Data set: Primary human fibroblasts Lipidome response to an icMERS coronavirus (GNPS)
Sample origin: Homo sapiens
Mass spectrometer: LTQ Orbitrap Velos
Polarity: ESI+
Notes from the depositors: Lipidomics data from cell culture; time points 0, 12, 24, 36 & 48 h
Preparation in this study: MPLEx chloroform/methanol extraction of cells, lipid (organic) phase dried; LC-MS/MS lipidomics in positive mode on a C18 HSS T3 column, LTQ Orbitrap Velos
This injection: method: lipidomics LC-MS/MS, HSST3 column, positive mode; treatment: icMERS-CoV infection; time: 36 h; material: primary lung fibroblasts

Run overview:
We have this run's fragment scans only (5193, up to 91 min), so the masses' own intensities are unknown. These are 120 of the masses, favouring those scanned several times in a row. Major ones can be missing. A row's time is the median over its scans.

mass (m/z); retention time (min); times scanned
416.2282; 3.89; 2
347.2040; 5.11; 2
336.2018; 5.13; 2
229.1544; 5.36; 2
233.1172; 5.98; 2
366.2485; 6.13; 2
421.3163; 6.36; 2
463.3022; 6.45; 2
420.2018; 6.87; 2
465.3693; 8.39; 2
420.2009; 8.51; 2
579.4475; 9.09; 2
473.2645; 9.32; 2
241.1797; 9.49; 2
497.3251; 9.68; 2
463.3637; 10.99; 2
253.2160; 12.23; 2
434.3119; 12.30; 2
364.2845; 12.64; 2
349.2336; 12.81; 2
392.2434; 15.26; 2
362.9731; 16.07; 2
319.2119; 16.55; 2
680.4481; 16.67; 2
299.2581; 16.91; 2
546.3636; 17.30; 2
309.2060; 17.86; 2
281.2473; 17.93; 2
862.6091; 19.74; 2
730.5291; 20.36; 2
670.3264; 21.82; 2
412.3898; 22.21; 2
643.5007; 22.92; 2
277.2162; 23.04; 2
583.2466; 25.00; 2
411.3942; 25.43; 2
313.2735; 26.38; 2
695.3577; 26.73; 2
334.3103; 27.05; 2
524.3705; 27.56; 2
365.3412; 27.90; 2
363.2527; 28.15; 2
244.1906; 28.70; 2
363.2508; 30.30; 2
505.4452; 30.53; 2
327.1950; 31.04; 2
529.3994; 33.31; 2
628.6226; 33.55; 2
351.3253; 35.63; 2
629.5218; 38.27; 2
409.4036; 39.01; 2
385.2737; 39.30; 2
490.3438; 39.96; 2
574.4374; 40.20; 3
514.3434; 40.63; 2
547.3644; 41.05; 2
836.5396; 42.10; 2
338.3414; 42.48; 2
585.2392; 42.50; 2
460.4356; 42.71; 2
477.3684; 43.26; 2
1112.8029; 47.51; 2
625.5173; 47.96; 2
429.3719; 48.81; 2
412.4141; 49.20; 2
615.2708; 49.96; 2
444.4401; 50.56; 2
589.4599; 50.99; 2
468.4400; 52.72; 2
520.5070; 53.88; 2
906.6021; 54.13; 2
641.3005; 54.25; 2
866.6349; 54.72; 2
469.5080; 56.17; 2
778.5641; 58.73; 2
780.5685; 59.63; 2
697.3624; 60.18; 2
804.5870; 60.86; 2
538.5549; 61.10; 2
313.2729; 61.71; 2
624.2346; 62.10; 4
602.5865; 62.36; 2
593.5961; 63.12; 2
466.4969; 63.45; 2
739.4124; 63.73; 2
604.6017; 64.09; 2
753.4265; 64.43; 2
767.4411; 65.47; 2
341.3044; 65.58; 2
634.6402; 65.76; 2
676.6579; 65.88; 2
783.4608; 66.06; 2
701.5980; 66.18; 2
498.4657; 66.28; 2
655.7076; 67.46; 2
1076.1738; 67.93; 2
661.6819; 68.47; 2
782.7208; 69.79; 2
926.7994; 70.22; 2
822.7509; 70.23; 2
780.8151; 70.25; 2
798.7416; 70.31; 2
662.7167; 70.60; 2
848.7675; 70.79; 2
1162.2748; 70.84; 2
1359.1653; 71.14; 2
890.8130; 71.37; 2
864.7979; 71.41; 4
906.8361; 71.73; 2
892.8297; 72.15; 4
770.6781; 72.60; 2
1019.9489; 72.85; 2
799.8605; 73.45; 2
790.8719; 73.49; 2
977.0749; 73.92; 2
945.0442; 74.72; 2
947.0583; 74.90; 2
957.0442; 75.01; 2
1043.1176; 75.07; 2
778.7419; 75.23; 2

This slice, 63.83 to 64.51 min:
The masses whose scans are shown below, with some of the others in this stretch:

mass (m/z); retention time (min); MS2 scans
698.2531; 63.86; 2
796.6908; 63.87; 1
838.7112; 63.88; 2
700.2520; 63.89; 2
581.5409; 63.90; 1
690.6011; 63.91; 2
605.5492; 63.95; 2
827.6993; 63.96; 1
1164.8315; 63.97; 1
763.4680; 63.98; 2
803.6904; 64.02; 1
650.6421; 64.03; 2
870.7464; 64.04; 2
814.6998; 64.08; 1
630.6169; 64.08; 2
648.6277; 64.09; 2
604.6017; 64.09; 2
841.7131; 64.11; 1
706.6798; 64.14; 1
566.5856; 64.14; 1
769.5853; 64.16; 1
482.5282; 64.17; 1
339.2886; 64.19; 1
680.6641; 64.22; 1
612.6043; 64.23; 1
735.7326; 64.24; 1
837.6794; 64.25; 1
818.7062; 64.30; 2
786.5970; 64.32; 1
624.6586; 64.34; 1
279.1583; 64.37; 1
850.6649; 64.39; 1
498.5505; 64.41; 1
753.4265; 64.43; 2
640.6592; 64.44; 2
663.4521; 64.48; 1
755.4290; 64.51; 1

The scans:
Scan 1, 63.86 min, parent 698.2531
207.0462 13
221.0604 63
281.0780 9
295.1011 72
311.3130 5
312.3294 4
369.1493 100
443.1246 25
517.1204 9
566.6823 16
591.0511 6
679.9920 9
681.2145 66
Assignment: Reads as siloxane background ion. A better scan would help confirm this.

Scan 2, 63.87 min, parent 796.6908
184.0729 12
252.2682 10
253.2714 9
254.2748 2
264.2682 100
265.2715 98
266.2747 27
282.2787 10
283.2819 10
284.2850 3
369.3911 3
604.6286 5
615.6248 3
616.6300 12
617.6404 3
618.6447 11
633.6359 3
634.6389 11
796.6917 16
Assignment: Tentative composition C48H92NO7+. The selected precursor is its M+2 isotope peak.

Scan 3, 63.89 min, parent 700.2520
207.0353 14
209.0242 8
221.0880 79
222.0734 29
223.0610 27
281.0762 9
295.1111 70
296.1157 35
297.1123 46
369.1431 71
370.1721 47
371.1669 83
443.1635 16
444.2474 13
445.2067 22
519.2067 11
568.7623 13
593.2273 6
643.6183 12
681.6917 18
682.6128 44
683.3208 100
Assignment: Reads as siloxane background ion. A better scan would help confirm this.

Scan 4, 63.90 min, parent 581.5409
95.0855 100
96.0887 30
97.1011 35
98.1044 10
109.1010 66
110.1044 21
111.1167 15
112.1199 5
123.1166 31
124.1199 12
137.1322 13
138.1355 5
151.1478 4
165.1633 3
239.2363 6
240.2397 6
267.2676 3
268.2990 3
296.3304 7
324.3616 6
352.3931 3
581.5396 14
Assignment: Small ions: 137.1322 C10H17+, 123.1166 C9H15+, 111.1167 C8H15+, 109.1010 C8H13+, 97.1011 C7H13+, 95.0855 C7H11+.

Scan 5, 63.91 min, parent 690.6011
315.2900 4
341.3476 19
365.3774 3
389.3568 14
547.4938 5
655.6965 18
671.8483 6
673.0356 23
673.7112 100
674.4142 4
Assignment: Composition C43H80NO5+; not identified further. A better scan would help confirm this. Some main peaks are unassigned, so the spectrum may be mixed.

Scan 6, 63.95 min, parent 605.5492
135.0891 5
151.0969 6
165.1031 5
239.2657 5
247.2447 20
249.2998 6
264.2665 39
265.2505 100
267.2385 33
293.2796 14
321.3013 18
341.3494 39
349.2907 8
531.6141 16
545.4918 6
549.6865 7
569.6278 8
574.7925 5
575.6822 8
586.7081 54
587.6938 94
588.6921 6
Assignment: Tentative composition C39H73O4+.

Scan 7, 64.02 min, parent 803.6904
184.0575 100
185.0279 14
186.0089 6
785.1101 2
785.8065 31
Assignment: Tentative composition C46H94N2O6P+. The selected precursor is its M+2 isotope peak.

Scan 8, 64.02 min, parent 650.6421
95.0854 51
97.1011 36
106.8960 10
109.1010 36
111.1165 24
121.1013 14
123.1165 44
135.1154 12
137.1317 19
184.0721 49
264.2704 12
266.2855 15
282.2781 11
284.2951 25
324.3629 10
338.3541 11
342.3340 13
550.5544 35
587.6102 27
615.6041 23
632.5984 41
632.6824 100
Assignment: Precursor loses H2O + NH3 to 615.6041. Small ions: 137.1317 C10H17+, 123.1165 C9H15+, 121.1013 C9H13+, 111.1165 C8H15+, 109.1010 C8H13+, 97.1011 C7H13+, 95.0854 C7H11+.

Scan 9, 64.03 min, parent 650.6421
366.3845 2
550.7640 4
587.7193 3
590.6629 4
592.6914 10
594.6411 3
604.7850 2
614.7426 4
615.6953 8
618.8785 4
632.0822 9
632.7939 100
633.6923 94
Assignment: Tentative composition C42H84NO3+. A better scan would help confirm this. Some main peaks are unassigned, so the spectrum may be mixed.

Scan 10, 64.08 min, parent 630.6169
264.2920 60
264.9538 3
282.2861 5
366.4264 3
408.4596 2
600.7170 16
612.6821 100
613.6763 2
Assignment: Composition C42H80NO2+; not identified further. A better scan would help confirm this. Some main peaks are unassigned, so the spectrum may be mixed.

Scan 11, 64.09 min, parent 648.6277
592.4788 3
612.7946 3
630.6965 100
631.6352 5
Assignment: Composition C42H82NO3+; not identified further. A better scan would help confirm this. Some main peaks are unassigned, so the spectrum may be mixed.

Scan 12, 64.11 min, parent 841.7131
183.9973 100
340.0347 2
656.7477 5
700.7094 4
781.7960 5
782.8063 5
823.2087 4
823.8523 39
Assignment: Tentative composition C49H98N2O6P+. A better scan would help confirm this. Some main peaks are unassigned, so the spectrum may be mixed.

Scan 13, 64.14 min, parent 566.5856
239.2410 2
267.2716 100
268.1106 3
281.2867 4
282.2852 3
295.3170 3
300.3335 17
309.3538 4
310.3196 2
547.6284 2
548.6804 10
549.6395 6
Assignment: Tentative composition C37H76NO2+. A better scan would help confirm this. Some main peaks are unassigned, so the spectrum may be mixed.

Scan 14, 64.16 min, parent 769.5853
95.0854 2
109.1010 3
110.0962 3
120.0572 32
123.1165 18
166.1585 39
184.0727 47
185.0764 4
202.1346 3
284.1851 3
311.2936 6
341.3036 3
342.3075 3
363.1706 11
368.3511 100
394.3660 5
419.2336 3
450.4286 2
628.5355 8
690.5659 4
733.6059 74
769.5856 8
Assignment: Precursor loses HCl to 733.6059. Small ions: 166.1585 C11H20N+, 123.1165 C9H15+.

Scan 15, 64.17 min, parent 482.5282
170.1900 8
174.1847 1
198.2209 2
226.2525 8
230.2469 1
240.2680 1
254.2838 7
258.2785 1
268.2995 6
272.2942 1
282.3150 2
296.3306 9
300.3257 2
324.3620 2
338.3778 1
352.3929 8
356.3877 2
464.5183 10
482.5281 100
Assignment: Likely formula C32H67NO ([M+H]+, ion C32H68NO+). Class: Organonitrogen compounds.
Peak formulas, by exact mass:
- 170.1900: C11H24N+
- 174.1847: C10H24NO+
- 198.2209: C13H28N+
- 226.2525: C15H32N+
- 230.2469: C14H32NO+
- 240.2680: C16H34N+
- 254.2838: C17H36N+
- 258.2785: C16H36NO+
- 268.2995: C18H38N+
- 272.2942: C17H38NO+
- 282.3150: C19H40N+
- 296.3306: C20H42N+
- 300.3257: C19H42NO+
- 324.3620: C22H46N+
- 338.3778: C23H48N+
- 352.3929: C24H50N+
- 356.3877: C23H50NO+
- 464.5183: C32H66N+
- 482.5281: C32H68NO+ (precursor)
Chance of each structure for C32H67NO [M+H]+:
- CCCCCCCCCCCCCCCCCC[NH+]([O-])CCCCCCCCCCCCCC (in silico), p=0.07
- N,N-dihexadecylhydroxylamine, CCCCCCCCCCCCCCCCN(O)CCCCCCCCCCCCCCCC, p=0.06
- none of these, p=0.87

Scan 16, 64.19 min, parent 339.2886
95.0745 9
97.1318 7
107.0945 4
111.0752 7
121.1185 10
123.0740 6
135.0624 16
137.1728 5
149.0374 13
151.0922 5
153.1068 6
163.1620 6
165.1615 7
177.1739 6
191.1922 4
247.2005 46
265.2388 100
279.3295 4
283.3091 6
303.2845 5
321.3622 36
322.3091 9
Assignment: Composition C21H39O3+; not identified further. A better scan would help confirm this.

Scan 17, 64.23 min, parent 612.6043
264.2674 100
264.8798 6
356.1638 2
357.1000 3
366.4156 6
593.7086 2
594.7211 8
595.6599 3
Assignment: Candidate ion formulas, none certain: C42H78NO+, score 0.46.

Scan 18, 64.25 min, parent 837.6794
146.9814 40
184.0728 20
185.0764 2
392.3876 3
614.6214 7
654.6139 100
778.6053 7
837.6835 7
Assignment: Likely formula C47H95N2O6P ([M+Na]+, ion C47H95N2NaO6P+). Class: Sphingolipids.
Peak formulas, by exact mass:
- 146.9814: C2H5NaO4P+
- 778.6053: C44H86NNaO6P+
- 837.6835: C47H95N2NaO6P+ (precursor)

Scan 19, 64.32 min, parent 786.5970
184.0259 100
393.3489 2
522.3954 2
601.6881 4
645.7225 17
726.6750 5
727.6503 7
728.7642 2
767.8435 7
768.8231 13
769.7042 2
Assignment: Composition C44H85NO8P+; not identified further. A better scan would help confirm this. Some main peaks are unassigned, so the spectrum may be mixed.

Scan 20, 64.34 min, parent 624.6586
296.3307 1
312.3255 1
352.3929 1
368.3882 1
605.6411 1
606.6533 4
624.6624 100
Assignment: Likely formula C41H85NO2 ([M+H]+, ion C41H86NO2+).
Peak formulas, by exact mass:
- 296.3307: C20H42N+
- 312.3255: C20H42NO+
- 352.3929: C24H50N+
- 368.3882: C24H50NO+
- 606.6533: C41H84NO+
- 624.6624: C41H86NO2+ (precursor)

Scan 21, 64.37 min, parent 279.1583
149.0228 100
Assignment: Tentative composition C16H23O4+. Class: Benzene and substituted derivatives. A better scan would help confirm this.
Peak formulas, by exact mass:
- 149.0228: C8H5O3+
Chance of each structure for C16H22O4 [M+H]+:
- Diisobutyl phthalate, CC(C)COC(=O)c1ccccc1C(=O)OCC(C)C, p=0.22
- Dibutyl phthalate, CCCCOC(=O)c1ccccc1C(=O)OCCCC, p=0.04
- Octyl hydrogen phthalate, CCCCCCCCOC(=O)c1ccccc1C(=O)O, p=0.03
- none of these, p=0.71

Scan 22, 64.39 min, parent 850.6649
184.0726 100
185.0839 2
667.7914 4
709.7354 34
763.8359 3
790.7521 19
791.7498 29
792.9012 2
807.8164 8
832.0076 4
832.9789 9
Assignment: Level 3: PC O-42:5 | C50H92NO7P | [M+H]+.
Peak formulas, by exact mass:
- 184.0726: C5H15NO4P+

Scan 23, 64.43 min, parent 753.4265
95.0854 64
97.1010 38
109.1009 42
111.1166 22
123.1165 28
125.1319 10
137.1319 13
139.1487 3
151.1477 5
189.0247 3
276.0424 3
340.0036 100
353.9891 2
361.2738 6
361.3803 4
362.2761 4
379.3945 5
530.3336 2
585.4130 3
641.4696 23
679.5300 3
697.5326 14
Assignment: Small ions: 151.1477 C11H19+, 137.1319 C10H17+, 125.1319 C9H17+, 123.1165 C9H15+, 111.1166 C8H15+, 109.1009 C8H13+, 97.1010 C7H13+, 95.0854 C7H11+.

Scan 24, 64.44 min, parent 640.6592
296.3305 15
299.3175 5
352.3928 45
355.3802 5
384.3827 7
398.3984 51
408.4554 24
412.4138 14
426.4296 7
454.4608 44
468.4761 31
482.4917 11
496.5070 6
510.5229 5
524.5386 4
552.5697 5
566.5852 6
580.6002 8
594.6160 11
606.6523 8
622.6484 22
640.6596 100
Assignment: Tentative composition C41H86NO3+.
Peak formulas, by exact mass:
- 296.3305: C20H42N+
- 352.3928: C24H50N+
- 384.3827: C24H50NO2+
- 398.3984: C25H52NO2+
- 408.4554: C28H58N+
- 412.4138: C26H54NO2+
- 426.4296: C27H56NO2+
- 454.4608: C29H60NO2+
- 468.4761: C30H62NO2+
- 482.4917: C31H64NO2+
- 496.5070: C32H66NO2+
- 510.5229: C33H68NO2+
- 524.5386: C34H70NO2+
- 552.5697: C36H74NO2+
- 566.5852: C37H76NO2+
- 580.6002: C38H78NO2+
- 594.6160: C39H80NO2+
- 622.6484: C41H84NO2+
- 640.6596: C41H86NO3+ (precursor)

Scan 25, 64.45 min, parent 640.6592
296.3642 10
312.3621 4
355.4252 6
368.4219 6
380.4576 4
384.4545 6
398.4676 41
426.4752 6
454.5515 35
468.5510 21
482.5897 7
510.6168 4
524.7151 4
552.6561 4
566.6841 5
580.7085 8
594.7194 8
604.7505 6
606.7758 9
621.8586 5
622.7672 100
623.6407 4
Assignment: Tentative composition C41H86NO3+. A better scan would help confirm this.

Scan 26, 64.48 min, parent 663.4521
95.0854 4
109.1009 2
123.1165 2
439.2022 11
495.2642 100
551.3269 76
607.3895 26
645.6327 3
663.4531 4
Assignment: [M+H]+ of C42H63O4P; probably Tris(2,4-di-tert-butylphenyl)phosphate, CC(C)(C)c1ccc(OP(=O)(Oc2ccc(C(C)(C)C)cc2C(C)(C)C)Oc2ccc(C(C)(C)C)cc2C(C)(C)C)c(C(C)(C)C)c1 or a near isomer. Class: Organic phosphoric acids and derivatives.
Peak formulas, by exact mass:
- 439.2022: C26H32O4P+
- 495.2642: C30H40O4P+
- 551.3269: C34H48O4P+
- 607.3895: C38H56O4P+
- 663.4531: C42H64O4P+ (precursor)
Chance of each structure for C42H63O4P [M+H]+:
- Tris(2,4-di-tert-butylphenyl)phosphate, CC(C)(C)c1ccc(OP(=O)(Oc2ccc(C(C)(C)C)cc2C(C)(C)C)Oc2ccc(C(C)(C)C)cc2C(C)(C)C)c(C(C)(C)C)c1, p=0.40
- tris(3,5-ditert-butylphenyl) phosphate, CC(C)(C)c1cc(OP(=O)(Oc2cc(C(C)(C)C)cc(C(C)(C)C)c2)Oc2cc(C(C)(C)C)cc(C(C)(C)C)c2)cc(C(C)(C)C)c1, p=0.04
- none of these, p=0.56

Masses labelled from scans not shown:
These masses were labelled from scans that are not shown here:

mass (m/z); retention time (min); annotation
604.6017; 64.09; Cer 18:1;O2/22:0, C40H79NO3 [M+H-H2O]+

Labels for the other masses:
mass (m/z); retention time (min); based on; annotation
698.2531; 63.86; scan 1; probably a siloxane background ion
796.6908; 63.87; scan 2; perhaps an isotope peak of C48H92NO7+
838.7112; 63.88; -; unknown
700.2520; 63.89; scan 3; probably a siloxane background ion
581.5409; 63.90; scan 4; unknown
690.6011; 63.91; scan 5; probably C43H80NO5+ (the spectrum may be mixed)
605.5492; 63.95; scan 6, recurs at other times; tentatively C39H73O4+ (perhaps background, or a peak's tail)
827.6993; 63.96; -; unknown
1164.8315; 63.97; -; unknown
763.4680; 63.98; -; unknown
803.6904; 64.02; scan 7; perhaps an isotope peak of C46H94N2O6P+
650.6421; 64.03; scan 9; tentatively C42H84NO3+ (the spectrum may be mixed)
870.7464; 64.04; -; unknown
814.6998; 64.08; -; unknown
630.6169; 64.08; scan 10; probably C42H80NO2+ (the spectrum may be mixed)
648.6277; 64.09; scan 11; probably C42H82NO3+ (the spectrum may be mixed)
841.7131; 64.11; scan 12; tentatively C49H98N2O6P+ (the spectrum may be mixed)
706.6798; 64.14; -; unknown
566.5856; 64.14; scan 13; tentatively C37H76NO2+ (the spectrum may be mixed)
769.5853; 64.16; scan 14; unknown
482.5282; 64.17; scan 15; probably C32H67NO [M+H]+
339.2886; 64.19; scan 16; probably C21H39O3+
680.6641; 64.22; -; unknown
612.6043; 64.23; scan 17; unknown
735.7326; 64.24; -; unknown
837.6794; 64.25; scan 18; probably C47H95N2O6P [M+Na]+
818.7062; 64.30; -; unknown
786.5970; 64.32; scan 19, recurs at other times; probably C44H85NO8P+ (the spectrum may be mixed) (perhaps background, or a peak's tail)
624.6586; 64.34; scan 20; probably C41H85NO2 [M+H]+
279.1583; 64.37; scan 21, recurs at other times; tentatively C16H23O4+ (perhaps background, or a peak's tail)
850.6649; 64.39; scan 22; PC O-42:5, C50H92NO7P [M+H]+
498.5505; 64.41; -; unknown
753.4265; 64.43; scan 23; unknown
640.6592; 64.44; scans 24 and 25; tentatively C41H86NO3+
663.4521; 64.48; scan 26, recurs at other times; likely Tris(2,4-di-tert-butylphenyl)phosphate or an isomer, C42H63O4P [M+H]+, usually a lab contaminant (perhaps background, or a peak's tail)
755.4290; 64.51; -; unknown